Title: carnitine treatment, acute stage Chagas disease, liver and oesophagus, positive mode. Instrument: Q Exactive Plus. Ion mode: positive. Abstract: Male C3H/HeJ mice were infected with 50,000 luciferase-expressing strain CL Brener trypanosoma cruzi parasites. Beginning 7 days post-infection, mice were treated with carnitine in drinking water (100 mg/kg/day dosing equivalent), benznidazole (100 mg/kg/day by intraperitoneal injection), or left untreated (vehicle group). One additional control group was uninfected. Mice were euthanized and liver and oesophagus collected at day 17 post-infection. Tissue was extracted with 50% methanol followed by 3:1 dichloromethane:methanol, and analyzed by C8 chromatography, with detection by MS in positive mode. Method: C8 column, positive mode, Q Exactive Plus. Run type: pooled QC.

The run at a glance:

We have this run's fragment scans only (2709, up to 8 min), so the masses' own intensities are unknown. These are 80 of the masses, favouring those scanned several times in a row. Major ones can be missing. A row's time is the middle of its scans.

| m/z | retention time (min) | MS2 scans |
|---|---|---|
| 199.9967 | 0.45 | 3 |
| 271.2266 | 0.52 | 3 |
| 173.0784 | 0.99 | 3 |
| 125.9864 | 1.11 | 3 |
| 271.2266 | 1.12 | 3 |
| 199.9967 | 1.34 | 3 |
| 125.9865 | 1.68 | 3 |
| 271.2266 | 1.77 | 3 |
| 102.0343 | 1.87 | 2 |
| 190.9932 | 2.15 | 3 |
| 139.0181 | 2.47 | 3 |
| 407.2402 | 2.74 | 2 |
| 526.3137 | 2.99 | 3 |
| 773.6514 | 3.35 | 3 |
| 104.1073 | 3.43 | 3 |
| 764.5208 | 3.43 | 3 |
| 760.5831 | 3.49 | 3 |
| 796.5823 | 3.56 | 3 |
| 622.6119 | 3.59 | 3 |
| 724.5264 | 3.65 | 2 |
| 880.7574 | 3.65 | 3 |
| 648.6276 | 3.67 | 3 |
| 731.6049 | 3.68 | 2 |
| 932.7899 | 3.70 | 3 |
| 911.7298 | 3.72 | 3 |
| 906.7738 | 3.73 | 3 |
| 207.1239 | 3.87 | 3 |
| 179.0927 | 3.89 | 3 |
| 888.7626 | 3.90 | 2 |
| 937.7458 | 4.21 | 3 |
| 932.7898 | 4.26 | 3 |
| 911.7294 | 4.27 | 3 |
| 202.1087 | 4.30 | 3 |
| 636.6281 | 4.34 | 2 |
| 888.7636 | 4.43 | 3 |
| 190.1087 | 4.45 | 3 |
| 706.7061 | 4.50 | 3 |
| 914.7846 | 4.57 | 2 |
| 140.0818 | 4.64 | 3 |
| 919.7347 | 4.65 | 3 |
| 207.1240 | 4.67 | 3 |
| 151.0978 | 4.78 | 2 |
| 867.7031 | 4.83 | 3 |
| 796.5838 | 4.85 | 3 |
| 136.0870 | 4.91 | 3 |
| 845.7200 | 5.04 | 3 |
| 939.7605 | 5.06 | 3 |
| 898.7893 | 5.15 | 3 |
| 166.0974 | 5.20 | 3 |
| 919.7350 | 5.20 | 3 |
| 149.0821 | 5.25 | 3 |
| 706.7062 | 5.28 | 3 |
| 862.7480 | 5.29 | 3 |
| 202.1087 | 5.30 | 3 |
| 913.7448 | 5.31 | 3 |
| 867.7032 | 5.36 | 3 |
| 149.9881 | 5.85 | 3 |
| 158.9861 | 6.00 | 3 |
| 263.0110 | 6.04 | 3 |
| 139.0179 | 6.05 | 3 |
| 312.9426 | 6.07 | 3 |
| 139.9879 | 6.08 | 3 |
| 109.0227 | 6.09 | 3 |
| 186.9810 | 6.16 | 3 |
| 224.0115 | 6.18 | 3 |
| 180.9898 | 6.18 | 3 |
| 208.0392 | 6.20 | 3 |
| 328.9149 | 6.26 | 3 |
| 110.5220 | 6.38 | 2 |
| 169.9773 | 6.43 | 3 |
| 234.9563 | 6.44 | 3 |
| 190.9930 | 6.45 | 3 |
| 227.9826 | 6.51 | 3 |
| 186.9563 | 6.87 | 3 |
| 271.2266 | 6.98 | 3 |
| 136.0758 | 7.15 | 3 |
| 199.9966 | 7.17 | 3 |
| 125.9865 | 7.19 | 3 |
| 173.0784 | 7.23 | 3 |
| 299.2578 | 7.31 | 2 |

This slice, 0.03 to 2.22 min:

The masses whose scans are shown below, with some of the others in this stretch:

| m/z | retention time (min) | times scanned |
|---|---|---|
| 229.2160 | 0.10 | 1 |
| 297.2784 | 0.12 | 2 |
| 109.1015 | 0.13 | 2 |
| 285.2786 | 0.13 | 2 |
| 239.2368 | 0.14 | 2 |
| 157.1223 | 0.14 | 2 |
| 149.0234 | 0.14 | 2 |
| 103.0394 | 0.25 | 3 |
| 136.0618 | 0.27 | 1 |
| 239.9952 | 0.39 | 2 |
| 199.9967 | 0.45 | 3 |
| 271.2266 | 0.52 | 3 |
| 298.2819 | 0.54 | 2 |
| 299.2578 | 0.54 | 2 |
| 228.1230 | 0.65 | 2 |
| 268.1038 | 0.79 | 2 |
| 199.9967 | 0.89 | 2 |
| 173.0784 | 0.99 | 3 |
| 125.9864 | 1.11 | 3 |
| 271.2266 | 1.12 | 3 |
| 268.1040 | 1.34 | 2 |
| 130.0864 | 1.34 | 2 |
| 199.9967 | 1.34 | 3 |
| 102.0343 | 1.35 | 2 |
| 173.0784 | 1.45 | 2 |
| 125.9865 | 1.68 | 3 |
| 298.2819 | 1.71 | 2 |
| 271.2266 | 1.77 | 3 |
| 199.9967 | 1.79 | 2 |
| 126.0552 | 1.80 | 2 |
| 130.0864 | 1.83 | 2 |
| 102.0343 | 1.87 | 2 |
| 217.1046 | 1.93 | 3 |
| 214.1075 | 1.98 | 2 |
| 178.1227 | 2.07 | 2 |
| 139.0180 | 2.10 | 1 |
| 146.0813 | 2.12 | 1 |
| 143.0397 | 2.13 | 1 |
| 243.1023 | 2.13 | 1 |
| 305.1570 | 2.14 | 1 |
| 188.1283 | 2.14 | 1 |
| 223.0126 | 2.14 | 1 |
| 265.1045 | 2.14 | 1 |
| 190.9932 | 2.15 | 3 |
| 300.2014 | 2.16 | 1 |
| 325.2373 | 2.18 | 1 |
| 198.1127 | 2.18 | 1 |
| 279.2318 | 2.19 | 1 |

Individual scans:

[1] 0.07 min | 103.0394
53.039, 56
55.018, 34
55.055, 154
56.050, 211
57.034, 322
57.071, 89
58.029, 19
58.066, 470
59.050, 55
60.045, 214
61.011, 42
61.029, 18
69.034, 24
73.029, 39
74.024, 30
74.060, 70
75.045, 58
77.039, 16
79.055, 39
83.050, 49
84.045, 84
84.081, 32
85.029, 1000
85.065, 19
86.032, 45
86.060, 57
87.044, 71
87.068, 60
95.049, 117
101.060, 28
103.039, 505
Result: Ion formula C4H7O3+; adduct and structure open. Estimated probability 0.92.
Annotated peaks:
- 57.034: C3H5O+
- 59.050: C3H7O+
- 75.045: C3H7O2+
- 85.029: C4H5O2+
- 103.039: C4H7O3+ precursor

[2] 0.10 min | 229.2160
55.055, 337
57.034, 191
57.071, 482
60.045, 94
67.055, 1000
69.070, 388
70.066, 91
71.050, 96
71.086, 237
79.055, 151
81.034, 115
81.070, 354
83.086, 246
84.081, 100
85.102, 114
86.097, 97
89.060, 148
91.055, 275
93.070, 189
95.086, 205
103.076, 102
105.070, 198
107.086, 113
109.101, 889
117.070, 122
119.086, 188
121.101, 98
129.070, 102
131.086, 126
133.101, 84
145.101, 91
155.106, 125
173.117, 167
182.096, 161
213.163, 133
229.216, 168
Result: Ion C14H29O2+; neutral C14H28O2, RDBE 1; structure open.
Annotated peaks:
- 55.055: C4H7+
- 57.034: C3H5O+
- 57.071: C4H9+
- 67.055: C5H7+
- 69.070: C5H9+
- 71.050: C4H7O+
- 71.086: C5H11+
- 79.055: C6H7+
- 81.070: C6H9+
- 83.086: C6H11+
- 85.102: C6H13+
- 93.070: C7H9+
- 95.086: C7H11+
- 103.076: C5H11O2+
- 107.086: C8H11+
- 109.101: C8H13+
- 121.101: C9H13+
- 229.216: C14H29O2+ precursor

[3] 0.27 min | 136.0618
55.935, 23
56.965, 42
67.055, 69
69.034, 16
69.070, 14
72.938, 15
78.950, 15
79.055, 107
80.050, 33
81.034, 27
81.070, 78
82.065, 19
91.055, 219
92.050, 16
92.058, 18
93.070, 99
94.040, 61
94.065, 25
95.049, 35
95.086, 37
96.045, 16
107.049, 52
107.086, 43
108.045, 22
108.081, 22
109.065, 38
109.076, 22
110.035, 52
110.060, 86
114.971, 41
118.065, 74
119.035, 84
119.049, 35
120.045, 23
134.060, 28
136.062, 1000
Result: Tentative composition C5H6N5+.

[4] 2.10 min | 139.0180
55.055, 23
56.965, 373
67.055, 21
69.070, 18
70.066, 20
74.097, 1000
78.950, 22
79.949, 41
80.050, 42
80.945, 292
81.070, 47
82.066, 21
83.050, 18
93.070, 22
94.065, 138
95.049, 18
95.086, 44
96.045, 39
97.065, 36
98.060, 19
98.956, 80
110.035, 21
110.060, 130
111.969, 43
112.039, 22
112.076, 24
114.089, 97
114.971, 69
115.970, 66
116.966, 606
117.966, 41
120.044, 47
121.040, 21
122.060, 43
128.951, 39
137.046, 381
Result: Likely inorganic or metal-containing ion. This scan alone may not settle the call. Estimated probability 0.78.

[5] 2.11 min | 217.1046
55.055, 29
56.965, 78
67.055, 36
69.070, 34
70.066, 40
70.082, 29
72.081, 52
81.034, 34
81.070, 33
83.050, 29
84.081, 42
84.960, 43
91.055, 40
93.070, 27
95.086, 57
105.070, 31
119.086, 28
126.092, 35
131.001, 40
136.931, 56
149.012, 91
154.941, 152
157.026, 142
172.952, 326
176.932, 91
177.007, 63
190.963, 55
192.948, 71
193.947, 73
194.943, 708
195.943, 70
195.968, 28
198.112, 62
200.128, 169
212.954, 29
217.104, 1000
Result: Likely inorganic or metal-containing ion. This scan alone may not settle the call. Estimated probability 0.78.

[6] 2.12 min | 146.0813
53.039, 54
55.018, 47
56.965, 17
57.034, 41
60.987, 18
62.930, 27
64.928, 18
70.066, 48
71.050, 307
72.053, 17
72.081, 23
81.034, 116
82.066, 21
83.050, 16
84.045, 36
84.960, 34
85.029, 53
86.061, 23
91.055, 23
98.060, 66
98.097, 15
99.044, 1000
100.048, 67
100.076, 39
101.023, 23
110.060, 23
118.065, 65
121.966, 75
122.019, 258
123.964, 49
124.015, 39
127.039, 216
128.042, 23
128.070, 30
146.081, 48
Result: Tentative composition C6H12NO3+. Estimated probability 0.76.
Annotated peaks:
- 53.039: C4H5+
- 55.018: C3H3O+
- 57.034: C3H5O+
- 70.066: C4H8N+
- 71.050: C4H7O+
- 81.034: C5H5O+
- 85.029: C4H5O2+
- 98.060: C5H8NO+
- 99.044: C5H7O2+
- 146.081: C6H12NO3+ precursor

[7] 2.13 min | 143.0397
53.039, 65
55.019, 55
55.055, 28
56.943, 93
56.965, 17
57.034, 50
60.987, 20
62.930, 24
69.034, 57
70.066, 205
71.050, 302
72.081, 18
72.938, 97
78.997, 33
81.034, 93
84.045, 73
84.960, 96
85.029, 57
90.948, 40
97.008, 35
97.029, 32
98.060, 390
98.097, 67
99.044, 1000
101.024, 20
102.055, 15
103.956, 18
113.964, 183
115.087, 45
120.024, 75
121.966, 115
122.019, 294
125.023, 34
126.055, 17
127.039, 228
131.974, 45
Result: Fragments with one fitting formula: 98.060 C5H8NO+, 84.045 C4H6NO+, 81.034 C5H5O+, 71.050 C4H7O+, 70.066 C4H8N+, 69.034 C4H5O+. Often a marker: 70.066 (proline immonium); isomers are possible. Formula: undetermined. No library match.

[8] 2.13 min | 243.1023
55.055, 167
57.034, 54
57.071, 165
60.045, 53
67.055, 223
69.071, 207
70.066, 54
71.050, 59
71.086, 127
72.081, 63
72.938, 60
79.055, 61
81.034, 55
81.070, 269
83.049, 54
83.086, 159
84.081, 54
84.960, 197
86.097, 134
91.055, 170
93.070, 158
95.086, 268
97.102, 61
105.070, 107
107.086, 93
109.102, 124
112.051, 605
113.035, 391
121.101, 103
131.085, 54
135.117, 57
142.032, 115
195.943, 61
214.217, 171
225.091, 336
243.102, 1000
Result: Precursor loses H2O to 225.091. Fragments with one fitting formula: 131.085 C10H11+, 121.101 C9H13+, 112.051 C4H6N3O+, 107.086 C8H11+, 105.070 C8H9+, 95.086 C7H11+, 93.070 C7H9+, 91.055 C7H7+, 86.097 C5H12N+, 84.081 C5H10N+, 83.049 C5H7O+, 81.070 C6H9+, 81.034 C5H5O+, 79.055 C6H7+, 72.081 C4H10N+, 71.086 C5H11+, 71.050 C4H7O+, 70.066 C4H8N+, 69.071 C5H9+, 67.055 C5H7+. Often a marker: 91.055 (benzyl or tropylium), 86.097 (leucine or isoleucine immonium); isomers are possible. Formula: undetermined. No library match.

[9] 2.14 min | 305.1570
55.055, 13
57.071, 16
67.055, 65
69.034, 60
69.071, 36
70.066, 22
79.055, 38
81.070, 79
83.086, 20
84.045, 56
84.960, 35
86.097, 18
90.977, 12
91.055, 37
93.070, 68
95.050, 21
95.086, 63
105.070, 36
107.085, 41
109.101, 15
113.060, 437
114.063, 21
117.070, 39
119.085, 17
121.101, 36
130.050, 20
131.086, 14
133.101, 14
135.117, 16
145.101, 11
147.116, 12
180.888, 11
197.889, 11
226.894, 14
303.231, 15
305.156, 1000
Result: Likely Hexaethylene glycol, OCCOCCOCCOCCOCCOCCO (C12H26O7, [M+Na]+). This ion alone may not settle the call. Estimated probability 0.85.
Annotated peaks:
- 67.055: C5H7+
- 69.034: C4H5O+
- 69.071: C5H9+
- 79.055: C6H7+
- 81.070: C6H9+
- 83.086: C6H11+
- 91.055: C7H7+
- 93.070: C7H9+
- 95.050: C6H7O+
- 95.086: C7H11+
- 105.070: C8H9+
- 107.085: C8H11+
- 113.060: C6H9O2+
- 117.070: C9H9+
- 121.101: C9H13+
- 305.156: C12H26NaO7+ precursor

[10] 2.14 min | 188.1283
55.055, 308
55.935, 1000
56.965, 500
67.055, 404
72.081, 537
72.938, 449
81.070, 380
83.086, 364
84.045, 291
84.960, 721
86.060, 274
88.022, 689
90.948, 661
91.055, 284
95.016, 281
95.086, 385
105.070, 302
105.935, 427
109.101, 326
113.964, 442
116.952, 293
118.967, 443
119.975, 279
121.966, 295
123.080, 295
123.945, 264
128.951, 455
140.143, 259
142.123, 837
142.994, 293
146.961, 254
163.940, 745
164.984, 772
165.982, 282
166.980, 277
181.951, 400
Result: Tentative composition C9H18NO3+. Much of the strong signal is not assigned to this ion.

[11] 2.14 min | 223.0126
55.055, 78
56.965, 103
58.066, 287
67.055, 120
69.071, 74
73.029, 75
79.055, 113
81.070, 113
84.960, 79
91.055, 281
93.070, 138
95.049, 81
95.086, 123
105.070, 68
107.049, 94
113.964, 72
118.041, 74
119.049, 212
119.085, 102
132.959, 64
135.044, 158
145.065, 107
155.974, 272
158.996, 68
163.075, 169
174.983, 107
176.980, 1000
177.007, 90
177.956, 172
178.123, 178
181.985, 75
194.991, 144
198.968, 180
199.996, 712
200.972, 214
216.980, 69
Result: Precursor loses C2H7N to 177.956. Fragments with one fitting formula: 73.029 C3H5O2+, 58.066 C3H8N+. Formula: undetermined. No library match.

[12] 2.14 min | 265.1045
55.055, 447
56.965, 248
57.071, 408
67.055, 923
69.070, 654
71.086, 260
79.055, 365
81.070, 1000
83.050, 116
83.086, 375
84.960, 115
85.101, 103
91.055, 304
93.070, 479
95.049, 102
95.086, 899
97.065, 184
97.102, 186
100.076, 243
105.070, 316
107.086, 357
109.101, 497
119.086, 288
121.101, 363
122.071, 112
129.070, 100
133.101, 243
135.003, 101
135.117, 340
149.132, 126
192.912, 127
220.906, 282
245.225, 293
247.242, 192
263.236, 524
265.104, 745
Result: Likely formula C12H18O5 ([M+Na]+, ion C12H18NaO5+). Estimated probability 0.71.
Annotated peaks:
- 55.055: C4H7+
- 57.071: C4H9+
- 67.055: C5H7+
- 69.070: C5H9+
- 71.086: C5H11+
- 79.055: C6H7+
- 81.070: C6H9+
- 83.050: C5H7O+
- 83.086: C6H11+
- 85.101: C6H13+
- 91.055: C7H7+
- 93.070: C7H9+
- 95.049: C6H7O+
- 95.086: C7H11+
- 97.065: C6H9O+
- 97.102: C7H13+
- 105.070: C8H9+
- 107.086: C8H11+
- 109.101: C8H13+
- 119.086: C9H11+
- 121.101: C9H13+
- 129.070: C10H9+
- 133.101: C10H13+
- 135.117: C10H15+
- 265.104: C12H18NaO5+ precursor

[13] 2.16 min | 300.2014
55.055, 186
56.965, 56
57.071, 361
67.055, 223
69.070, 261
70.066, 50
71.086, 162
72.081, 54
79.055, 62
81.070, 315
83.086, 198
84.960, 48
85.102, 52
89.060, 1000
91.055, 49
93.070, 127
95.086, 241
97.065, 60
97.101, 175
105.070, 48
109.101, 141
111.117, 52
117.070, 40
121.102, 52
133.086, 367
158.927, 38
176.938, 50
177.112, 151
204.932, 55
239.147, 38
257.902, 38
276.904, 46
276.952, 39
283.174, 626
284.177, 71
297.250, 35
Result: Comes out with scan 9, and together they fit one molecule, C12H26O7, as [M+Na]+ there and [M+NH4]+ here. The ion is then C12H30NO7+.
Chance of each structure for C12H26O7 [M+NH4]+:
- Hexaethylene glycol, OCCOCCOCCOCCOCCOCCO (13%)
- not listed (87%)
Annotated peaks:
- 55.055: C4H7+
- 57.071: C4H9+
- 67.055: C5H7+
- 69.070: C5H9+
- 71.086: C5H11+
- 79.055: C6H7+
- 81.070: C6H9+
- 83.086: C6H11+
- 85.102: C6H13+
- 89.060: C4H9O2+
- 91.055: C7H7+
- 93.070: C7H9+
- 95.086: C7H11+
- 97.065: C6H9O+
- 97.101: C7H13+
- 105.070: C8H9+
- 109.101: C8H13+
- 111.117: C8H15+
- 121.102: C9H13+
- 133.086: C6H13O3+

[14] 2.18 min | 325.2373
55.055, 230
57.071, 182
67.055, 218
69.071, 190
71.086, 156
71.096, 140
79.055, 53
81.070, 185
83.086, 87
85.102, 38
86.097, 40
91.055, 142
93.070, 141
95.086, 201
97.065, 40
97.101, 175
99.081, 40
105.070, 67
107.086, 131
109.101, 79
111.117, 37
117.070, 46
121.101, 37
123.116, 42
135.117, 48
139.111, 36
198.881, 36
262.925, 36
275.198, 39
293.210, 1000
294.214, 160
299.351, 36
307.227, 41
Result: Ion formula C19H33O4+; adduct and structure open. Estimated probability 1.00.
Annotated peaks:
- 55.055: C4H7+
- 57.071: C4H9+
- 67.055: C5H7+
- 69.071: C5H9+
- 71.086: C5H11+
- 79.055: C6H7+
- 81.070: C6H9+
- 83.086: C6H11+
- 91.055: C7H7+
- 93.070: C7H9+
- 95.086: C7H11+
- 97.065: C6H9O+
- 97.101: C7H13+
- 105.070: C8H9+
- 107.086: C8H11+
- 109.101: C8H13+
- 117.070: C9H9+
- 123.116: C9H15+
- 135.117: C10H15+
- 307.227: C19H31O3+

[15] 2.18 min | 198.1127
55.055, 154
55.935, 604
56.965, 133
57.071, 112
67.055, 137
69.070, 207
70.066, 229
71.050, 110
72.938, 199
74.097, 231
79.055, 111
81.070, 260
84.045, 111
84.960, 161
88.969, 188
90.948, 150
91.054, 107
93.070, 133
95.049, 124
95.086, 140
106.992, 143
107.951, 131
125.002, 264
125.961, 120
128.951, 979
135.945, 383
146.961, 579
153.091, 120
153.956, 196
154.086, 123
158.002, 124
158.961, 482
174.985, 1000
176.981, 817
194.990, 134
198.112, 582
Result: Tentative composition C10H16NO3+. This scan alone may not settle the call. Much of the strong signal is not assigned to this ion.

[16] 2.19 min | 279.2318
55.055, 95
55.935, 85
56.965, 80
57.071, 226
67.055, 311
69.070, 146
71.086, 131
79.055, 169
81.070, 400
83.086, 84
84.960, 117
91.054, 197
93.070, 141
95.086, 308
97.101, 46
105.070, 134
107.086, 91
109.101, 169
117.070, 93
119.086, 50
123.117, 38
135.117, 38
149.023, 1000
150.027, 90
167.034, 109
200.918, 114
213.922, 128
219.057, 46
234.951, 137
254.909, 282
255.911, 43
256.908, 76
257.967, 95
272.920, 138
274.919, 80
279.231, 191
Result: Ion formula C18H31O2+; adduct and structure open. Estimated probability 1.00.
Annotated peaks:
- 55.055: C4H7+
- 57.071: C4H9+
- 67.055: C5H7+
- 69.070: C5H9+
- 71.086: C5H11+
- 79.055: C6H7+
- 81.070: C6H9+
- 83.086: C6H11+
- 91.054: C7H7+
- 93.070: C7H9+
- 95.086: C7H11+
- 97.101: C7H13+
- 105.070: C8H9+
- 107.086: C8H11+
- 109.101: C8H13+
- 117.070: C9H9+
- 119.086: C9H11+
- 279.231: C18H31O2+ precursor

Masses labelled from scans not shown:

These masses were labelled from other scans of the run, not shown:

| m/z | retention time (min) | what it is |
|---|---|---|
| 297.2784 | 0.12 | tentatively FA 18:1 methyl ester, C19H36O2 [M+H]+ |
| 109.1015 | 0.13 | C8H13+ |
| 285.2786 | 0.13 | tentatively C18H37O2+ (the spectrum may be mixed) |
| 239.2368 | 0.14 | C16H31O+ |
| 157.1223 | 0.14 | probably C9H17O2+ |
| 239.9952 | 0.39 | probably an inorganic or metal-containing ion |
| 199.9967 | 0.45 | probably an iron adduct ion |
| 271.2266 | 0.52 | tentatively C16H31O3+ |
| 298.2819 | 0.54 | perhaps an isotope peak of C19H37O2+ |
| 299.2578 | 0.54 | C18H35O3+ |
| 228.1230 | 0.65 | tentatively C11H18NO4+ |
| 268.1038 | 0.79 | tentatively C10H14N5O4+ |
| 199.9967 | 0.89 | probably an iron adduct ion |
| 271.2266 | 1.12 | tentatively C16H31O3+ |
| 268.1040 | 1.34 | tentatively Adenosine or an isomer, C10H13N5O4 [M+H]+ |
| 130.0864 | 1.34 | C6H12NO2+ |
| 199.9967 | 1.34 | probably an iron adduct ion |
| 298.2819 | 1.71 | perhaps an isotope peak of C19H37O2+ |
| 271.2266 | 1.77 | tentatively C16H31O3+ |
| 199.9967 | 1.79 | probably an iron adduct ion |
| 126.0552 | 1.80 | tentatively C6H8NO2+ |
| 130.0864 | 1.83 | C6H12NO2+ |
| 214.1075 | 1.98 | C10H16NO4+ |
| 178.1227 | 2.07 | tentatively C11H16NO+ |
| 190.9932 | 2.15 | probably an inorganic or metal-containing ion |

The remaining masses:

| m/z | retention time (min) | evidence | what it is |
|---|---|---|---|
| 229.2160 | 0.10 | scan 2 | C14H29O2+ |
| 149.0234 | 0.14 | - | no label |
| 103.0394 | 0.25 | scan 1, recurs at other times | C4H7O3+ (perhaps background, or a peak's tail) |
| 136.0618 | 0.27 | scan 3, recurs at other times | tentatively C5H6N5+ (perhaps background, or a peak's tail) |
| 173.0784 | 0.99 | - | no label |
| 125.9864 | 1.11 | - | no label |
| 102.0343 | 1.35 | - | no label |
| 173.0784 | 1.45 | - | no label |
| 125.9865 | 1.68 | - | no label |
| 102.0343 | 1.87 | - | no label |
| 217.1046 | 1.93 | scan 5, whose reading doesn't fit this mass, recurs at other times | no label (perhaps background, or a peak's tail) |
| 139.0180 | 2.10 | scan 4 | probably an inorganic or metal-containing ion |
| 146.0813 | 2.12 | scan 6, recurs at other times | tentatively C6H12NO3+ (perhaps background, or a peak's tail) |
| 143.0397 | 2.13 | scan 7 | no label |
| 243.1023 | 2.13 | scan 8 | no label |
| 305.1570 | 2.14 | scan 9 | likely Hexaethylene glycol, C12H26O7 [M+Na]+, usually a lab contaminant |
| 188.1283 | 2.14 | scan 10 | tentatively C9H18NO3+ (the spectrum may be mixed) |
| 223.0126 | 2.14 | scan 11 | no label |
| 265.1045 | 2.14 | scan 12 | probably C12H18O5 [M+Na]+ |
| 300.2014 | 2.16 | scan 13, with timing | probably [M+NH4]+ of the molecule that gives 305.1570 (likely Hexaethylene glycol), usually a lab contaminant |
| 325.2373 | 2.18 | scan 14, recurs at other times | C19H33O4+ (perhaps background, or a peak's tail) |
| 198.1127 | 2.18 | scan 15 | tentatively C10H16NO3+ (the spectrum may be mixed) |
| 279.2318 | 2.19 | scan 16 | C18H31O2+ |

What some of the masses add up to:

- At 2.14 min, 2 masses probably come from one molecule, likely Hexaethylene glycol (C12H26O7), usually a lab contaminant: 305.1570 [M+Na]+ and 300.2014 [M+NH4]+.